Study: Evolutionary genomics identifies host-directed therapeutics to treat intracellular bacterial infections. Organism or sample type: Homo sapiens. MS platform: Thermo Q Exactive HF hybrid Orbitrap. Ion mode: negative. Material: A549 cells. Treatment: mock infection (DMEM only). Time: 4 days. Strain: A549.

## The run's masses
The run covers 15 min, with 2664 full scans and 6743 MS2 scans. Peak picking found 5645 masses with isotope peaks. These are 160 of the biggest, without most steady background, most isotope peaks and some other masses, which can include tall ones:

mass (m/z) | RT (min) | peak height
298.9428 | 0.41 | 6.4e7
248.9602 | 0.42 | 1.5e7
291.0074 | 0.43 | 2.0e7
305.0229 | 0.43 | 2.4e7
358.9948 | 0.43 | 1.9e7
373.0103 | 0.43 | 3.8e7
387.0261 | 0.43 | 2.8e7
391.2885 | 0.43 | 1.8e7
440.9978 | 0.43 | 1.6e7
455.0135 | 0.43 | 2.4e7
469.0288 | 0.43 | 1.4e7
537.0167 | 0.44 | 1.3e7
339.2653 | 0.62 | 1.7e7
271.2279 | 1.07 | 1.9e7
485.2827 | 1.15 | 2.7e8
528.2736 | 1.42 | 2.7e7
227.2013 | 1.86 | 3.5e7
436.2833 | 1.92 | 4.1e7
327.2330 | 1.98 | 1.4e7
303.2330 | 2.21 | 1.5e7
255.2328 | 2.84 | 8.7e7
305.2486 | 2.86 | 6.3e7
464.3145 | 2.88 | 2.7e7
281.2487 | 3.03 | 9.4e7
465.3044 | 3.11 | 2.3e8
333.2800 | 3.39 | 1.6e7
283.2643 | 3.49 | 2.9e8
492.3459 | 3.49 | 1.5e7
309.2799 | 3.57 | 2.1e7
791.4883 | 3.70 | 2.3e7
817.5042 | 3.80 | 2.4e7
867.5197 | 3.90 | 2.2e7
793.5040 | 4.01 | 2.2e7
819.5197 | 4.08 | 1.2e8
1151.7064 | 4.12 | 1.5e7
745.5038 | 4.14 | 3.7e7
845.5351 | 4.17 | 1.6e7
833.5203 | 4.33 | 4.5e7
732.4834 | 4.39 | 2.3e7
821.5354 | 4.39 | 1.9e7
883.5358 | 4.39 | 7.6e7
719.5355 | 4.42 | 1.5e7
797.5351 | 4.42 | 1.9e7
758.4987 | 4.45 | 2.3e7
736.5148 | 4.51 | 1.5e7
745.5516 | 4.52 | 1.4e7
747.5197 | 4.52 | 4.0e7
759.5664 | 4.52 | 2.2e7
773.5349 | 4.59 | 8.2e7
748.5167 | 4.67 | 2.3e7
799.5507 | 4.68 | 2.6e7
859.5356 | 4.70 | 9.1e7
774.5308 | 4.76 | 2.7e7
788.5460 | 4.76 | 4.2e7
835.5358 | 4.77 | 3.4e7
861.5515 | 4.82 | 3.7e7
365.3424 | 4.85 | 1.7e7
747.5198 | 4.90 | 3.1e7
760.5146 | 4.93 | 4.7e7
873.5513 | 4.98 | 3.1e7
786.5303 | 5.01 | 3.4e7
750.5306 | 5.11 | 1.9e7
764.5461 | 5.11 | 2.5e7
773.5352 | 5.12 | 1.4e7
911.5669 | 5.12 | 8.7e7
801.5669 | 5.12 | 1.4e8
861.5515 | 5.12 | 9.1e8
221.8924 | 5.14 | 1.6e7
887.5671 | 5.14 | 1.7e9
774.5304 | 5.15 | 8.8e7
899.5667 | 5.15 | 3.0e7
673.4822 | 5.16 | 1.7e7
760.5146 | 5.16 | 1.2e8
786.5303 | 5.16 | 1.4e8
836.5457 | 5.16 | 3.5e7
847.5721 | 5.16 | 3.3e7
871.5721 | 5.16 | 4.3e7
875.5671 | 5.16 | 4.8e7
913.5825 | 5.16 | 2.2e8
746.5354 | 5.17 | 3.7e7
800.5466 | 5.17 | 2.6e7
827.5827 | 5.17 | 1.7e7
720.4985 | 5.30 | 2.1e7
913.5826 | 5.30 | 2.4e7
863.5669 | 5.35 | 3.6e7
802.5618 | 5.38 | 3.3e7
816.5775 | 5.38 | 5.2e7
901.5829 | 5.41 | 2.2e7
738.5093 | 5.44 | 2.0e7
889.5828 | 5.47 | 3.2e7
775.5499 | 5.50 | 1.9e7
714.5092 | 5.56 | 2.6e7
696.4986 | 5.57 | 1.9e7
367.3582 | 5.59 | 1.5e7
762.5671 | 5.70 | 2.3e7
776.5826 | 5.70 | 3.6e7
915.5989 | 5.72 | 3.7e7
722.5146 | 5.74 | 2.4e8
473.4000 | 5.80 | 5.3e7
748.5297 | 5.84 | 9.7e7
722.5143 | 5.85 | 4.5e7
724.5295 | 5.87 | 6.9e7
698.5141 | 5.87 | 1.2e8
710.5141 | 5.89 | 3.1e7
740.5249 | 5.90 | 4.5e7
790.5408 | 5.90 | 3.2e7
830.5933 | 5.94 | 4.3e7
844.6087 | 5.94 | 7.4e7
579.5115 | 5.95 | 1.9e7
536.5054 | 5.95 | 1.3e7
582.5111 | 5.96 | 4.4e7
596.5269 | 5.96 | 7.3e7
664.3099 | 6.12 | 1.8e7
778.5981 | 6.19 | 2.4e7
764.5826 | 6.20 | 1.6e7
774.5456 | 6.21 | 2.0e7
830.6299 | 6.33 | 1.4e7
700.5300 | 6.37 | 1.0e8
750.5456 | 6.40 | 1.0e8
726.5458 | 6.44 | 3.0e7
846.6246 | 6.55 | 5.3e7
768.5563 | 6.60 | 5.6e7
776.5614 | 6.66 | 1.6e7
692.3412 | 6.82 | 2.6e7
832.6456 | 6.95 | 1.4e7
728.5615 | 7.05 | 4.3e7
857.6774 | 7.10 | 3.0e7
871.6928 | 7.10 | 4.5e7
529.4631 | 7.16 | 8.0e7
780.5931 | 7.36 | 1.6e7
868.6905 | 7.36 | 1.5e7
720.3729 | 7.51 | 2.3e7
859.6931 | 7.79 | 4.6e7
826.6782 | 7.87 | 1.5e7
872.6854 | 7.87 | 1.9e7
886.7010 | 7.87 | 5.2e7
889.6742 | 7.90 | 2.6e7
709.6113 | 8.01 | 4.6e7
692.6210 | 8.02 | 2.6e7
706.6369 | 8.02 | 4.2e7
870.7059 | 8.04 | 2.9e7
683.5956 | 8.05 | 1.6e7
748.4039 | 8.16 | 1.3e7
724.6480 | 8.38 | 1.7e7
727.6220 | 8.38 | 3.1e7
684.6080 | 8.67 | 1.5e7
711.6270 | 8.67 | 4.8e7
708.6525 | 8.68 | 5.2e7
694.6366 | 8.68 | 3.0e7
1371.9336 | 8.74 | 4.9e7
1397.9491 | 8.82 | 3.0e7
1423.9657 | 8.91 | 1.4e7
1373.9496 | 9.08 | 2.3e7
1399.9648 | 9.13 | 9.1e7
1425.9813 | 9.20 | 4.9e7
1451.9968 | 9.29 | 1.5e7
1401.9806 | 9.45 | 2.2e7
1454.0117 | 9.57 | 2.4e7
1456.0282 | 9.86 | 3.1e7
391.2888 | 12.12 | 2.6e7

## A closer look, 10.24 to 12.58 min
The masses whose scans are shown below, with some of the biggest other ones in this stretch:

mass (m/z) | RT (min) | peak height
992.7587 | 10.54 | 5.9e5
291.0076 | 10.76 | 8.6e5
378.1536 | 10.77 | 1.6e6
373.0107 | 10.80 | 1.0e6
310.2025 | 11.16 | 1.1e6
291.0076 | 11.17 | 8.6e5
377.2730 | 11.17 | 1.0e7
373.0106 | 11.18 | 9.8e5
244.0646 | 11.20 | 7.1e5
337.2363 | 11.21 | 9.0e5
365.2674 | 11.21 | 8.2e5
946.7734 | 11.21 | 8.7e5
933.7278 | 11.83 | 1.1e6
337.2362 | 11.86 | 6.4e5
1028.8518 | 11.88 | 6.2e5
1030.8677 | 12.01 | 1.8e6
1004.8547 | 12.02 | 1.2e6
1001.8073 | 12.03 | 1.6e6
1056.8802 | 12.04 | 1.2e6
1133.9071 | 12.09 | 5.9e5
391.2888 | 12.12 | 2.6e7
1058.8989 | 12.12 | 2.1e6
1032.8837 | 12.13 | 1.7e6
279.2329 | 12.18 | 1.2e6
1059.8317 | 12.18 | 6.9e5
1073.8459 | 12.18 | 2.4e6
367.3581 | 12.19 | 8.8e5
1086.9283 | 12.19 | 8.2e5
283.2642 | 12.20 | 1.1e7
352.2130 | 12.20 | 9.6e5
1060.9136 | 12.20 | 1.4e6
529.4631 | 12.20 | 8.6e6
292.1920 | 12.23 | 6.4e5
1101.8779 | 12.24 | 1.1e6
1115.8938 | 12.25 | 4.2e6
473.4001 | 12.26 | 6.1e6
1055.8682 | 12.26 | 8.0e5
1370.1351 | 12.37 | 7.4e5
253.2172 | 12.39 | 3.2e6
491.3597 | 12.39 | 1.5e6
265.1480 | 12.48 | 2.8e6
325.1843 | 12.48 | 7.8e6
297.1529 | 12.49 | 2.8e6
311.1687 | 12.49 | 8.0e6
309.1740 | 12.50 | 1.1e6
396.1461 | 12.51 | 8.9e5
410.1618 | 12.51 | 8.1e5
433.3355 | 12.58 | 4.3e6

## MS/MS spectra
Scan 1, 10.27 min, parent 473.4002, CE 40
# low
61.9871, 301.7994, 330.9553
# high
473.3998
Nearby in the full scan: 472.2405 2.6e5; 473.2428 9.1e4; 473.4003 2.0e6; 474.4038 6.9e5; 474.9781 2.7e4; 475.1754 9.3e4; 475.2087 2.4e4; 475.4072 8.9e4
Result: Tentative composition C31H53O3-. This scan alone may not settle the call.

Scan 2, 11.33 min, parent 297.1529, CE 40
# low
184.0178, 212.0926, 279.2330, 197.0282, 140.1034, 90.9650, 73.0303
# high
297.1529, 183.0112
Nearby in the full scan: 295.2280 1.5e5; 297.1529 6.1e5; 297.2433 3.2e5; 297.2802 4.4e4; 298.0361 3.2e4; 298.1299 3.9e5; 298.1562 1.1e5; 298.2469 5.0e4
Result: Tentative composition C16H25O3S-. This scan alone may not settle the call.
Possible structures for C16H26O3S [M-H]- (probability):
  4-decan-3-ylbenzenesulfonic acid, CCCCCCCC(CC)c1ccc(S(=O)(=O)O)cc1: 0.17
  4-decylbenzenesulfonic acid, CCCCCCCCCCc1ccc(S(=O)(=O)O)cc1: 0.03
  4-(7-methylnonan-3-yl)benzenesulfonic acid, CCC(C)CCCC(CC)c1ccc(S(=O)(=O)O)cc1: 0.03
  something else: 0.77
Annotated peaks:
  297.1529 precursor
  197.0282 C9H9O3S-
  183.0112 C8H7O3S-
  73.0303 C3H5O2-

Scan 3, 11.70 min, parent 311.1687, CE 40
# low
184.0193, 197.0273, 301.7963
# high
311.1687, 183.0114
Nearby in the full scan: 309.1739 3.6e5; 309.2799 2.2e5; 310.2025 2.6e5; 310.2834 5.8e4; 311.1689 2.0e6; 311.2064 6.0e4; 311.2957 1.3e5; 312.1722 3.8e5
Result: Ranked ion formulas (unconfirmed): C17H27O3S-, score 0.45.

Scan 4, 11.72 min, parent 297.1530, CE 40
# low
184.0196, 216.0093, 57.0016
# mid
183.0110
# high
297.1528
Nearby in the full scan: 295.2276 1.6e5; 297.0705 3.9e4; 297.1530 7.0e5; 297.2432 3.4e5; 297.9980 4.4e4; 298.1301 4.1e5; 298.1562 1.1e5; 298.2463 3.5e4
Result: Likely metal adduct ion.

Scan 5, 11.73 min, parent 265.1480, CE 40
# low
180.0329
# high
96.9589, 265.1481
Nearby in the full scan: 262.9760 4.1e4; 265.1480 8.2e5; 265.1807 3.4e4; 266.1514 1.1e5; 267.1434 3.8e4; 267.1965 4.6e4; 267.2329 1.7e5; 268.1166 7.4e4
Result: The ion is C12H25O4S-. This scan alone may not settle the call.

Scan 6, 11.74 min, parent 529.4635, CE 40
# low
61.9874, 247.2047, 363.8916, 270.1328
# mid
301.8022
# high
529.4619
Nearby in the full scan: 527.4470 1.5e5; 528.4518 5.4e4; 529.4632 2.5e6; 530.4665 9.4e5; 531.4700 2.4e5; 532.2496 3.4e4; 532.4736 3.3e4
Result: Tentative composition C35H61O3-. This scan alone may not settle the call.

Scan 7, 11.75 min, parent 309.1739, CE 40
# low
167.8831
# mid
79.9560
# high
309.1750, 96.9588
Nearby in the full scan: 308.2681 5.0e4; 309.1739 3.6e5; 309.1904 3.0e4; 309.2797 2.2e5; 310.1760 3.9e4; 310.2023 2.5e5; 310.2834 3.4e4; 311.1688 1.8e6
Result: The ion is C14H29O5S-. This scan alone may not settle the call.

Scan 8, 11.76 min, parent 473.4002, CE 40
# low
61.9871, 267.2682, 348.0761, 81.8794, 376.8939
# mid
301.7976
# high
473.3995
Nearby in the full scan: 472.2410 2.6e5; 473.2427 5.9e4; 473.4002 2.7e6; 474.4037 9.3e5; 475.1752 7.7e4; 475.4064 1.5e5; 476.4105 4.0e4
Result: Tentative composition C31H53O3-. Another ion of the same compound would help confirm this.

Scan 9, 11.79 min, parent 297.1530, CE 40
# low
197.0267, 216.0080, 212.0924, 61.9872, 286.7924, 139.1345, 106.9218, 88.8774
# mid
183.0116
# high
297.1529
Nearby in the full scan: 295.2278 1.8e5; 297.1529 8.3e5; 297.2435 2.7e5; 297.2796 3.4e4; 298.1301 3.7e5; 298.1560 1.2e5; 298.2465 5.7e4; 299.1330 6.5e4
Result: Likely metal adduct ion.

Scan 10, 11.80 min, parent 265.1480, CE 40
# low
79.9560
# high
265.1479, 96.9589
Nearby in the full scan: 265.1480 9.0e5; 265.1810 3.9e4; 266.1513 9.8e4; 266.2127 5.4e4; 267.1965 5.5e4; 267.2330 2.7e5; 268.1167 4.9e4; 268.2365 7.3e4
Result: The ion is C12H25O4S-. This scan alone may not settle the call.

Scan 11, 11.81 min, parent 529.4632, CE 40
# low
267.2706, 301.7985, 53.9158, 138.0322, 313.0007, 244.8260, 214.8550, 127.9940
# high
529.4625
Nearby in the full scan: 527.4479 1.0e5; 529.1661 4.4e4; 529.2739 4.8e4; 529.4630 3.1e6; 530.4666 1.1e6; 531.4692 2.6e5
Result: Tentative composition C35H61O3-. This scan alone may not settle the call.

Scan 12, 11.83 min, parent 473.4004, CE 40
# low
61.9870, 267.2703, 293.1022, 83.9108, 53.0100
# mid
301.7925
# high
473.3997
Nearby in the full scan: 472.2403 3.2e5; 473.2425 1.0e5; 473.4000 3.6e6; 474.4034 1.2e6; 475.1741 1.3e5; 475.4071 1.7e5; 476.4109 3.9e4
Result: Tentative composition C31H53O3-. This scan alone may not settle the call.

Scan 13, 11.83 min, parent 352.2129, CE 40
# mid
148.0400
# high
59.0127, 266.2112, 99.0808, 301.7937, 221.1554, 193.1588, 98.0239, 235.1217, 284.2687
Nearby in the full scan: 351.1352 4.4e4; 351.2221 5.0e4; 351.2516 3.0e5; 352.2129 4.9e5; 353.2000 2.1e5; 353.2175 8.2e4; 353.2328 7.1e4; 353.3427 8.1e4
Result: Tentative composition C19H30NO5-. This scan alone may not settle the call.
Annotated peaks:
  266.2112 C16H28NO2- (C3H2O3 lost)
  235.1217 C13H17NO3-•
  193.1588 C13H21O-
  148.0400 C8H6NO2-
  99.0808 C6H11O-
  98.0239 C4H4NO2-

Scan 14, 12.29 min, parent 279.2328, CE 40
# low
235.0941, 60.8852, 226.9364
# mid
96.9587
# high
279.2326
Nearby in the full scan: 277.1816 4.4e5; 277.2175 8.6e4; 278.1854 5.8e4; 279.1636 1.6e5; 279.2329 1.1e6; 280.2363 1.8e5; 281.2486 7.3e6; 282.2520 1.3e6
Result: The ion is C18H31O2-. This scan alone may not settle the call.

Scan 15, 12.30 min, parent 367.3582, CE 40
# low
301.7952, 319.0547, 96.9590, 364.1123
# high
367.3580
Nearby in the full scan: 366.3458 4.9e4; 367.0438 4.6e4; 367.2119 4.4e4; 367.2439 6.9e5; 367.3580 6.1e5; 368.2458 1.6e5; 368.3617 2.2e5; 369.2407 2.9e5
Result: Tentative composition C24H47O2-. This scan alone may not settle the call. The spectrum may be mixed.

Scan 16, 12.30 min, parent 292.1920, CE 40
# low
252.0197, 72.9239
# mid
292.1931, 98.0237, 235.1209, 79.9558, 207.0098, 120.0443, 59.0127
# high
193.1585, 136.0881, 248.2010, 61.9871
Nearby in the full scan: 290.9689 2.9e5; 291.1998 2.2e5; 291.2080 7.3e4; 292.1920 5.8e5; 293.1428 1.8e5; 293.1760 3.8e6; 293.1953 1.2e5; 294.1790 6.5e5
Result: Neutral losses: CO2 to 248.2010.

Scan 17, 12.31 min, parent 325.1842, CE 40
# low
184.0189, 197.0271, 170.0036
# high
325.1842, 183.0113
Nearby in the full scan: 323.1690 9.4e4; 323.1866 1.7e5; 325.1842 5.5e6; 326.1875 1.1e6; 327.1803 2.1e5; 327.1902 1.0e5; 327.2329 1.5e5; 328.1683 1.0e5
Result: Tentatively 4-dodecan-6-ylbenzenesulfonic acid, CCCCCCC(CCCCC)c1ccc(S(=O)(=O)O)cc1 or a related isomer (C18H30O3S, [M-H]-). Likely class: Benzene and substituted derivatives.
Annotated peaks:
  325.1842 precursor
  197.0271 C9H9O3S-
  183.0113 C8H7O3S-

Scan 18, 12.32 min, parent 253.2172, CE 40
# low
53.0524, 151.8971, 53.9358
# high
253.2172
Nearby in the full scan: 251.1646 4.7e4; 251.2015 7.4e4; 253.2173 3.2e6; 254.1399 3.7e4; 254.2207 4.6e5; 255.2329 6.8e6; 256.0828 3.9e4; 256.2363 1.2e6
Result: The ion is C16H29O2-. This scan alone may not settle the call.

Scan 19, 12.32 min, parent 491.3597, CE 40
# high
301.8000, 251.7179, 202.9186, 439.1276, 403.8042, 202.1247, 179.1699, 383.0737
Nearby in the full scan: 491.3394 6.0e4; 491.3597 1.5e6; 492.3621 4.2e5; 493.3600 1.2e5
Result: Tentative composition C26H51O8-. This scan alone may not settle the call. Some main peaks are unassigned, so the spectrum may be mixed.

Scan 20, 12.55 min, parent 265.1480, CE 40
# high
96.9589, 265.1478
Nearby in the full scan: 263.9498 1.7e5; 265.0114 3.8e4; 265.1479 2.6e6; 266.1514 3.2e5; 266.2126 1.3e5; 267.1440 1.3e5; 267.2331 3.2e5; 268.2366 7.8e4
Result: The ion is C12H25O4S-. This scan alone may not settle the call.

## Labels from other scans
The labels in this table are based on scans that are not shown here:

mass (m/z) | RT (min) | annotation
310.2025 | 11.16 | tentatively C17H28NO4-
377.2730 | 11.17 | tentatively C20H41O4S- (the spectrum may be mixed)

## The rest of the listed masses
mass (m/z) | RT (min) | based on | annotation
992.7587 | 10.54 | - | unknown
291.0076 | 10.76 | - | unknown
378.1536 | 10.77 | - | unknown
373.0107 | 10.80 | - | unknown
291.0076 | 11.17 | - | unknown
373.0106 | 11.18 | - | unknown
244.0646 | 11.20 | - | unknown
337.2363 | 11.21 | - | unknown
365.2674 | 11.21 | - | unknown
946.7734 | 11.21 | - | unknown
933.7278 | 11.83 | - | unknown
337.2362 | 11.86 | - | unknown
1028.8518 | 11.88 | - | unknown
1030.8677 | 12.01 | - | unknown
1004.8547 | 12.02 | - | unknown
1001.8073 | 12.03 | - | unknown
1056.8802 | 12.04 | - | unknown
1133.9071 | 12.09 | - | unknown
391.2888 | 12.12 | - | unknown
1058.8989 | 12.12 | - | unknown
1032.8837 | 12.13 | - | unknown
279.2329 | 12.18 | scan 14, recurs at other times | probably C18H31O2- (perhaps background, or a peak's tail)
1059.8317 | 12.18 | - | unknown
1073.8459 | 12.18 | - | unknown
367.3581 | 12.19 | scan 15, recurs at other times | tentatively C24H47O2- (the spectrum may be mixed) (perhaps background, or a peak's tail)
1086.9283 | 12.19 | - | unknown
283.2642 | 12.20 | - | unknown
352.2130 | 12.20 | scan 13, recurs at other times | tentatively C19H30NO5- (perhaps background, or a peak's tail)
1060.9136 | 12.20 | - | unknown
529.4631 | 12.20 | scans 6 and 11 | tentatively C35H61O3-
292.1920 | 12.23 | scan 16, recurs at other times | unknown (perhaps background, or a peak's tail)
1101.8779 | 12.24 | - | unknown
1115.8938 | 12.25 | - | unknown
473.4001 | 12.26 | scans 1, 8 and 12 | tentatively C31H53O3-
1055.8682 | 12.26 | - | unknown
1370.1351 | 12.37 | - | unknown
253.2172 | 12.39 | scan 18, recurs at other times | probably C16H29O2- (perhaps background, or a peak's tail)
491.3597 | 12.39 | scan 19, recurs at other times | tentatively C26H51O8- (the spectrum may be mixed) (perhaps background, or a peak's tail)
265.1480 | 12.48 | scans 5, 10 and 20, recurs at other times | probably C12H25O4S- (perhaps background, or a peak's tail)
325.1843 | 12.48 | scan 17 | tentatively 4-dodecan-6-ylbenzenesulfonic acid or an isomer, C18H30O3S [M-H]-, usually a lab contaminant
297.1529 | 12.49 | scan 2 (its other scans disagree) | tentatively C16H25O3S-
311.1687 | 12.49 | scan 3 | unknown
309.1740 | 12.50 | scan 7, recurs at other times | probably C14H29O5S- (perhaps background, or a peak's tail)
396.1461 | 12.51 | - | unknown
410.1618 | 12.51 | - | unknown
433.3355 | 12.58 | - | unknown